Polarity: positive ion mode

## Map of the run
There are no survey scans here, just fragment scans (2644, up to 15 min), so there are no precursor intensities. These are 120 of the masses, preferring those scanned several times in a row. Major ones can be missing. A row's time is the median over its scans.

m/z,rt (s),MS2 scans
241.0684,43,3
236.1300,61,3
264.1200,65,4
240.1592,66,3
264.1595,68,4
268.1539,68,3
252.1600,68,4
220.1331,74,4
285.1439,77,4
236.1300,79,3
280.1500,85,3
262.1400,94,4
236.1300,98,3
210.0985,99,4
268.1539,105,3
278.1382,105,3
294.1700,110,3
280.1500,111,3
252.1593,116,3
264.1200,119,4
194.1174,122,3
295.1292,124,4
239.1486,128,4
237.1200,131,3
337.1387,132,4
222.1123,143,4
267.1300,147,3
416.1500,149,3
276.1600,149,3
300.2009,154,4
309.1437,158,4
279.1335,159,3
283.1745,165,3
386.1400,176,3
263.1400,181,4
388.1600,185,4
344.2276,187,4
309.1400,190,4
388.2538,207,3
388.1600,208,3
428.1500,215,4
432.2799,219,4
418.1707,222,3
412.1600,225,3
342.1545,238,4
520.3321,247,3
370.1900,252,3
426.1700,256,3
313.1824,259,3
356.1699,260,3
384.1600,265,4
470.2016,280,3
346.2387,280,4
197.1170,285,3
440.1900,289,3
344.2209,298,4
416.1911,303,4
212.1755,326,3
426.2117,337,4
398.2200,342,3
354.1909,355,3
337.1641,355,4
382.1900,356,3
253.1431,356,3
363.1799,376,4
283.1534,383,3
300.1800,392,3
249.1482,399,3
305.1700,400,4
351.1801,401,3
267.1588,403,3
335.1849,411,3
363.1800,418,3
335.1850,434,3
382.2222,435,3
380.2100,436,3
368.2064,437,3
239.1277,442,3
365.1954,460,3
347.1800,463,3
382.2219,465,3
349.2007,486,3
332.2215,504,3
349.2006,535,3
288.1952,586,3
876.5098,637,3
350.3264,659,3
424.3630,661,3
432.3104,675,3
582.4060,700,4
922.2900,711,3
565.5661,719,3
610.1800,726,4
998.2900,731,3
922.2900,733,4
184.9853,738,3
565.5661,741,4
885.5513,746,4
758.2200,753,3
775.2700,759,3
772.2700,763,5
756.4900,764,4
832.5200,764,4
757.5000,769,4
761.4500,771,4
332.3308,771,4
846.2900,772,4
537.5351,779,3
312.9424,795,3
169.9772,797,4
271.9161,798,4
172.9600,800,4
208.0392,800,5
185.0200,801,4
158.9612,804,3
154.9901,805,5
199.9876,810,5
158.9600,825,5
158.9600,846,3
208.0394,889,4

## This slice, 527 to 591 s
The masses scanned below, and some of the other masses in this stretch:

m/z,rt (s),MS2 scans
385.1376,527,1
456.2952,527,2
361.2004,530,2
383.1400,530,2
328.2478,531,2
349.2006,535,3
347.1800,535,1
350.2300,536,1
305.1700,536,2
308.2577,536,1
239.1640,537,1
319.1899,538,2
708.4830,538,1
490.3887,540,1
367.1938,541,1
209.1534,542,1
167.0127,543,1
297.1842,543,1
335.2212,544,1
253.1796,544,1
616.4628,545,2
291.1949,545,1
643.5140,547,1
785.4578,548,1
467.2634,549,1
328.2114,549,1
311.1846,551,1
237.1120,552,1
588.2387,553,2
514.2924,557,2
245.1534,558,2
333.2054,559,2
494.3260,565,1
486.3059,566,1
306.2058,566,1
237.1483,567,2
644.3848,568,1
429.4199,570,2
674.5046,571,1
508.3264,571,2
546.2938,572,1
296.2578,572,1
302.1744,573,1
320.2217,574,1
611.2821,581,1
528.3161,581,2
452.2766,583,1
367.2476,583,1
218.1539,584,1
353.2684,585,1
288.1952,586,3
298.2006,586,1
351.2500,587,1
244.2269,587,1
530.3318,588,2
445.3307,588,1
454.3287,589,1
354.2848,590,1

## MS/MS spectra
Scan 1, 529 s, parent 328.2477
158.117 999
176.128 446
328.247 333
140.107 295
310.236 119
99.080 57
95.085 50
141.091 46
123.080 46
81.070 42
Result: C18H33NO4, [M+H]+: CC(C)CC1NC(=O)CCCCCCCC(C)OC(=O)CC1O or an isomer (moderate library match).

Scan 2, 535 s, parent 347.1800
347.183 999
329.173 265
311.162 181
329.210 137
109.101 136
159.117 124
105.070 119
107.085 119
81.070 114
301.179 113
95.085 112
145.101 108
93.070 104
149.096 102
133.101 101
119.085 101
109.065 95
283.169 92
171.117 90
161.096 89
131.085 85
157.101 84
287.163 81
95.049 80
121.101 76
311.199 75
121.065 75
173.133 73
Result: Fragments with one fitting formula: 159.117 C12H15+, 109.101 C8H13+, 107.085 C8H11+, 105.070 C8H9+, 81.070 C6H9+.

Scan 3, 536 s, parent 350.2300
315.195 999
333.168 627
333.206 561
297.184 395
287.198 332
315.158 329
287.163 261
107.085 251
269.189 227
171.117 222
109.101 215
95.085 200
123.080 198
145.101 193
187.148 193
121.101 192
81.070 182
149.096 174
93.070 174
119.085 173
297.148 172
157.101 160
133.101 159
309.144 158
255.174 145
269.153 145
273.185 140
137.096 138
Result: Elutes with scan 1, and the two masses fit one molecule, C18H33NO4, as [M+H]+ there and [M+Na]+ here. Going by this scan only: Fragments with one fitting formula: 123.080 C8H11O+, 109.101 C8H13+, 107.085 C8H11+, 95.085 C7H11+, 81.070 C6H9+.

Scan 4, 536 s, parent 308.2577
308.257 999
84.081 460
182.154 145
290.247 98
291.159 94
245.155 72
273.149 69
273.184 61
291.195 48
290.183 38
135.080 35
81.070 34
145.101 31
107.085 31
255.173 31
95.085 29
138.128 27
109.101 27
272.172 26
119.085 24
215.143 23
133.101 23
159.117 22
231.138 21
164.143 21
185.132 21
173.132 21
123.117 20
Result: Neutral losses: H2O to 290.247. Likely formula C19H33NO2 ([M+H]+, ion C19H34NO2+).

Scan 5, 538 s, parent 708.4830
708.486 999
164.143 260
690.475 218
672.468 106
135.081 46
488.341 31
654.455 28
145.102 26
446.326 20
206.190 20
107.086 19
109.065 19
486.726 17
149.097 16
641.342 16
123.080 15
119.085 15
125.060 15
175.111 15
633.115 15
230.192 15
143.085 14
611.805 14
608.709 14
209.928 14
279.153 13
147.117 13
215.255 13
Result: Likely formula C43H65NO7 ([M+H]+, ion C43H66NO7+).

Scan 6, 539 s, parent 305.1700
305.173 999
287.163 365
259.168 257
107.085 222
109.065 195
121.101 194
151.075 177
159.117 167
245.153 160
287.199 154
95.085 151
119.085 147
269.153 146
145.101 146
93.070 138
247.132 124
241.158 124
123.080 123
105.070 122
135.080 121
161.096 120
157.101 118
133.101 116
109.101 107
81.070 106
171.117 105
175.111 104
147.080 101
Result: Fragments with one fitting formula: 159.117 C12H15+, 119.085 C9H11+, 109.065 C7H9O+, 107.085 C8H11+, 95.085 C7H11+.

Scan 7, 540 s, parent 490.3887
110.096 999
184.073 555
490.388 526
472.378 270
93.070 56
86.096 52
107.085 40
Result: Neutral losses: H2O to 472.378. Fragments with one fitting formula: 110.096 C7H12N+, 93.070 C7H9+, 86.096 C5H12N+.

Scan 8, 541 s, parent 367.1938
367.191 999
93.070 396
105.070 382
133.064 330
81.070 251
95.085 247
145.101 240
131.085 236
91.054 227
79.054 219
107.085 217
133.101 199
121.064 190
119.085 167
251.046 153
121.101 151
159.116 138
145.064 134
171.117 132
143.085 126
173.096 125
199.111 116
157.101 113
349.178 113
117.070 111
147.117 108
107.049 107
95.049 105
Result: Fragments with one fitting formula: 131.085 C10H11+, 105.070 C8H9+, 95.085 C7H11+, 93.070 C7H9+, 81.070 C6H9+. Ranked ion formulas (unconfirmed): C20H31O4S+ 0.73. The first would be C20H30O4S as [M+H]+.

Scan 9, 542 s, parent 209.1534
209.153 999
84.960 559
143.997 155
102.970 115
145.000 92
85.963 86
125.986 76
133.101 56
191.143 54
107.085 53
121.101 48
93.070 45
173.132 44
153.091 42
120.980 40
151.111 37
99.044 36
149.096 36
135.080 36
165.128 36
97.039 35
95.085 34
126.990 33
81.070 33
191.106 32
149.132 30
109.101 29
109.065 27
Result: Ion formula C13H21O2+; adduct and structure open. This scan alone may not settle the call.

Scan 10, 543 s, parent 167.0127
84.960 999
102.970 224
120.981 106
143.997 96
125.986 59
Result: Reads as inorganic or metal-containing ion.

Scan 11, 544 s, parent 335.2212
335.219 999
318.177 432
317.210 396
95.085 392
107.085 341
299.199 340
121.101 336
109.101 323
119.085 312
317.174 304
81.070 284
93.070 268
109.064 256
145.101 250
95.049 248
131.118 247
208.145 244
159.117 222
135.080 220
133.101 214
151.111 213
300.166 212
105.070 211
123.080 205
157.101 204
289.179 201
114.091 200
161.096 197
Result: Neutral losses: H2O to 317.210, 2 H2O to 299.199, C2H6O to 289.179. Likely formula C20H30O4 ([M+H]+, ion C20H31O4+).

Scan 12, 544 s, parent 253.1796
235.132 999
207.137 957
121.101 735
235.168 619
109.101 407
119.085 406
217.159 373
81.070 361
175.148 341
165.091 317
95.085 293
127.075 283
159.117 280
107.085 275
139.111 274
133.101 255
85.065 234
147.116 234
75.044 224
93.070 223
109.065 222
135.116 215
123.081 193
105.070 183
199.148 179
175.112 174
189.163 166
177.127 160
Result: Neutral losses: H2O to 235.168, 2 H2O to 217.159, C2H6O to 207.137, 3 H2O to 199.148. Likely formula C15H24O3 ([M+H]+, ion C15H25O3+).
Structure candidates for C15H24O3 [M+H]+, most likely first: 7-methylidene-10-oxo-4-propan-2-ylundec-5-enoic acid, C=C(C=CC(CCC(=O)O)C(C)C)CCC(C)=O 6% | tricinonoic acid, C=C(C=CC(CCC(C)=O)C(C)C)CCC(=O)O 5% | not listed 89%

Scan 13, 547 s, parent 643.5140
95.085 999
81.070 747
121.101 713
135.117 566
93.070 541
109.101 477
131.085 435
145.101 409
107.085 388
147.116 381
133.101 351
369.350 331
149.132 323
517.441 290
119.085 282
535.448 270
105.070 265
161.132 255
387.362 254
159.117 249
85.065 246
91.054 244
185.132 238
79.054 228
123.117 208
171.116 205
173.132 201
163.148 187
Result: Fragments with one fitting formula: 135.117 C10H15+, 109.101 C8H13+, 95.085 C7H11+, 93.070 C7H9+, 81.070 C6H9+. Ranked ion formulas (unconfirmed): C38H67N4O4+ 0.13.

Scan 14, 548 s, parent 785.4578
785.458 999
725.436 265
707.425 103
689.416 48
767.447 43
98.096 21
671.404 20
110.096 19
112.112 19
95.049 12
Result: Neutral losses: H2O to 767.447, C2H4O2 to 725.436. Fragments with one fitting formula: 112.112 C7H14N+, 110.096 C7H12N+, 98.096 C6H12N+.

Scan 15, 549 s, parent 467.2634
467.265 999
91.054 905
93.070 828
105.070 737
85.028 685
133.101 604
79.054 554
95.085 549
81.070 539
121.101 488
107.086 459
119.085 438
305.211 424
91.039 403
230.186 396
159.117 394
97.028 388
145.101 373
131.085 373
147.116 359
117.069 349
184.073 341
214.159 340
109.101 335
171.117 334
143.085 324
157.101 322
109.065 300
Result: Neutral losses: C6H10O5 to 305.211. Fragments with one fitting formula: 105.070 C8H9+, 93.070 C7H9+, 91.054 C7H7+, 85.028 C4H5O2+, 79.054 C6H7+. Often a marker: 91.054 (benzyl or tropylium); isomers are possible. Ranked ion formulas (unconfirmed): C25H39O8+ 0.86. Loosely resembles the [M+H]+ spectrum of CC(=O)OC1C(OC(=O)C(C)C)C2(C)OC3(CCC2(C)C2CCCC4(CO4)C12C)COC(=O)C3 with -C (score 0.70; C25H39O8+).

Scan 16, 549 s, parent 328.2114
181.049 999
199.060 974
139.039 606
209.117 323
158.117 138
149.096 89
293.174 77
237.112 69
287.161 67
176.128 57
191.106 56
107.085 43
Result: Likely formula C17H26O5 ([M+NH4]+, ion C17H30NO5+).

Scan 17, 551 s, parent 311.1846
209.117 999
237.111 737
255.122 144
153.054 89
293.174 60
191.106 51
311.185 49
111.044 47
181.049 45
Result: Comes out with scan 16, and the two masses fit one molecule, C17H26O5, as [M+NH4]+ there and [M+H]+ here. The ion is then C17H27O5+.

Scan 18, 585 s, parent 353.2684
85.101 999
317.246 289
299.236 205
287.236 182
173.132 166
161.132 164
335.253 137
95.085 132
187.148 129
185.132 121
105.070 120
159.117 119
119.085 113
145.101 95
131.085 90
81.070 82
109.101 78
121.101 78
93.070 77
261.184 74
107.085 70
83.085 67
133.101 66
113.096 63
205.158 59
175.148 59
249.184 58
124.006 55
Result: Neutral losses: 2 H2O to 317.246, 3 H2O to 299.236. Likely formula C21H36O4 ([M+H]+, ion C21H37O4+).

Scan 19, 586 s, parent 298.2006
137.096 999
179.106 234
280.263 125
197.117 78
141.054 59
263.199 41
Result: Likely formula C16H24O4 ([M+NH4]+, ion C16H28NO4+).

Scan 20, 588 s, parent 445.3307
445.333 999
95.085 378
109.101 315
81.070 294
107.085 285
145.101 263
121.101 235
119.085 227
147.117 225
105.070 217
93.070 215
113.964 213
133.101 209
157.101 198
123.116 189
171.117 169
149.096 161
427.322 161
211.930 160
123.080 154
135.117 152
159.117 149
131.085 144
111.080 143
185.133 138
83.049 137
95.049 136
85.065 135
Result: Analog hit: Orbifomitellic acid | CC(C)=CCCC(C)C1CCC2(C)C3=C(CCC12C)C1(C)CCC(O)C(C)(C(=O)O)C1CC3=O | [M+H]+ | delta -26.0157 | -C2H2. Ion C28H45O4+, neutral C28H44O4. Treat the relationship as a lead only.

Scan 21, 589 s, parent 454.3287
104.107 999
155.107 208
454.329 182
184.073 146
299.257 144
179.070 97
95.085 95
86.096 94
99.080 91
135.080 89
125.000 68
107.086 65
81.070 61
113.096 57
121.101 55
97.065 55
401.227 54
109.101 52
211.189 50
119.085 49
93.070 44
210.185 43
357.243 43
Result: Likely formula C22H48NO6P ([M+H]+, ion C22H49NO6P+).

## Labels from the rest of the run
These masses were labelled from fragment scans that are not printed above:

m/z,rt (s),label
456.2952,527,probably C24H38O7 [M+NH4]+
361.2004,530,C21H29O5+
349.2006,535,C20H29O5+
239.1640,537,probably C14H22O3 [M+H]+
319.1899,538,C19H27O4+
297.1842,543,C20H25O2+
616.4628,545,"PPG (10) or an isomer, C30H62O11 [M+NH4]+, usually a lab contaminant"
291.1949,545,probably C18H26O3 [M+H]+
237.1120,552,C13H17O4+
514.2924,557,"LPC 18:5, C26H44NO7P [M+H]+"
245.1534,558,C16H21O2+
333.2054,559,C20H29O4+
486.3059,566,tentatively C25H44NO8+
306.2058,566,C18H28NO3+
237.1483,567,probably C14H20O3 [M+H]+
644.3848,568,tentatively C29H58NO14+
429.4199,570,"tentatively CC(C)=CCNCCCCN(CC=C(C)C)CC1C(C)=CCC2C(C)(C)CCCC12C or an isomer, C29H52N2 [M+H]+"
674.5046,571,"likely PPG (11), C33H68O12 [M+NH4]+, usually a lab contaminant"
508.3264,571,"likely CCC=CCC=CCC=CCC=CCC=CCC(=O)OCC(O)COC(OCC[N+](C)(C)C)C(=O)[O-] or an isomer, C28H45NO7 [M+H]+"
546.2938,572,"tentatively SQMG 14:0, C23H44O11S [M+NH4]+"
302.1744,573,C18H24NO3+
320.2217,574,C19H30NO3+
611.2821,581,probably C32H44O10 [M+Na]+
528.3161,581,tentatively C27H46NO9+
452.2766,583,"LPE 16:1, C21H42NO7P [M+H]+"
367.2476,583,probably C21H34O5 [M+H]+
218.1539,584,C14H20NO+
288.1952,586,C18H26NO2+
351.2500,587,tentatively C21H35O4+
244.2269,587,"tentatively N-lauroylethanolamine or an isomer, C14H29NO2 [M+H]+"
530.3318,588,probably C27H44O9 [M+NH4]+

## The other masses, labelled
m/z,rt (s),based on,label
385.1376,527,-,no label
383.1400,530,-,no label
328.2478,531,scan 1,"tentatively CC(C)CC1NC(=O)CCCCCCCC(C)OC(=O)CC1O or an isomer, C18H33NO4 [M+H]+"
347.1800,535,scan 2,no label
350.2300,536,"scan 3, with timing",probably [M+Na]+ of the molecule that gives 328.2478 (tentatively CC(C)CC1NC(=O)CCCCCCCC(C)OC(=O)CC1O or an isomer)
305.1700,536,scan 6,no label
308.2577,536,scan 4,probably C19H33NO2 [M+H]+
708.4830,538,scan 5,probably C43H65NO7 [M+H]+
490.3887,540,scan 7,no label
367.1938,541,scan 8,no label
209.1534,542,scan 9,probably C13H21O2+
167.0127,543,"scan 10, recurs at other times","probably an inorganic or metal-containing ion (perhaps background, or a peak's tail)"
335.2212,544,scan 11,probably C20H30O4 [M+H]+
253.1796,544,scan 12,probably C15H24O3 [M+H]+
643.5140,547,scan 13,no label
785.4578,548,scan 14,no label
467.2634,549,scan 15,no label
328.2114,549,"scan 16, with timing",probably [M+NH4]+ of the molecule that gives 311.1846 (C17H26O5)
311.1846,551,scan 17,probably C17H26O5 [M+H]+
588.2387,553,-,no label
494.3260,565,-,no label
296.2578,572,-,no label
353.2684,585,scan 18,probably C21H36O4 [M+H]+
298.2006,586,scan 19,probably C16H24O4 [M+NH4]+
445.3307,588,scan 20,probably C28H44O4 [M+H]+
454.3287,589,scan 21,probably C22H48NO6P [M+H]+
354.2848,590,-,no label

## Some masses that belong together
- At 531 s, 2 masses probably come from one molecule, tentatively CC(C)CC1NC(=O)CCCCCCCC(C)OC(=O)CC1O or an isomer (C18H33NO4): 328.2478 [M+H]+ and 350.2300 [M+Na]+.
- At 551 s, 2 masses probably come from one molecule, C17H26O5: 311.1846 [M+H]+ and 328.2114 [M+NH4]+.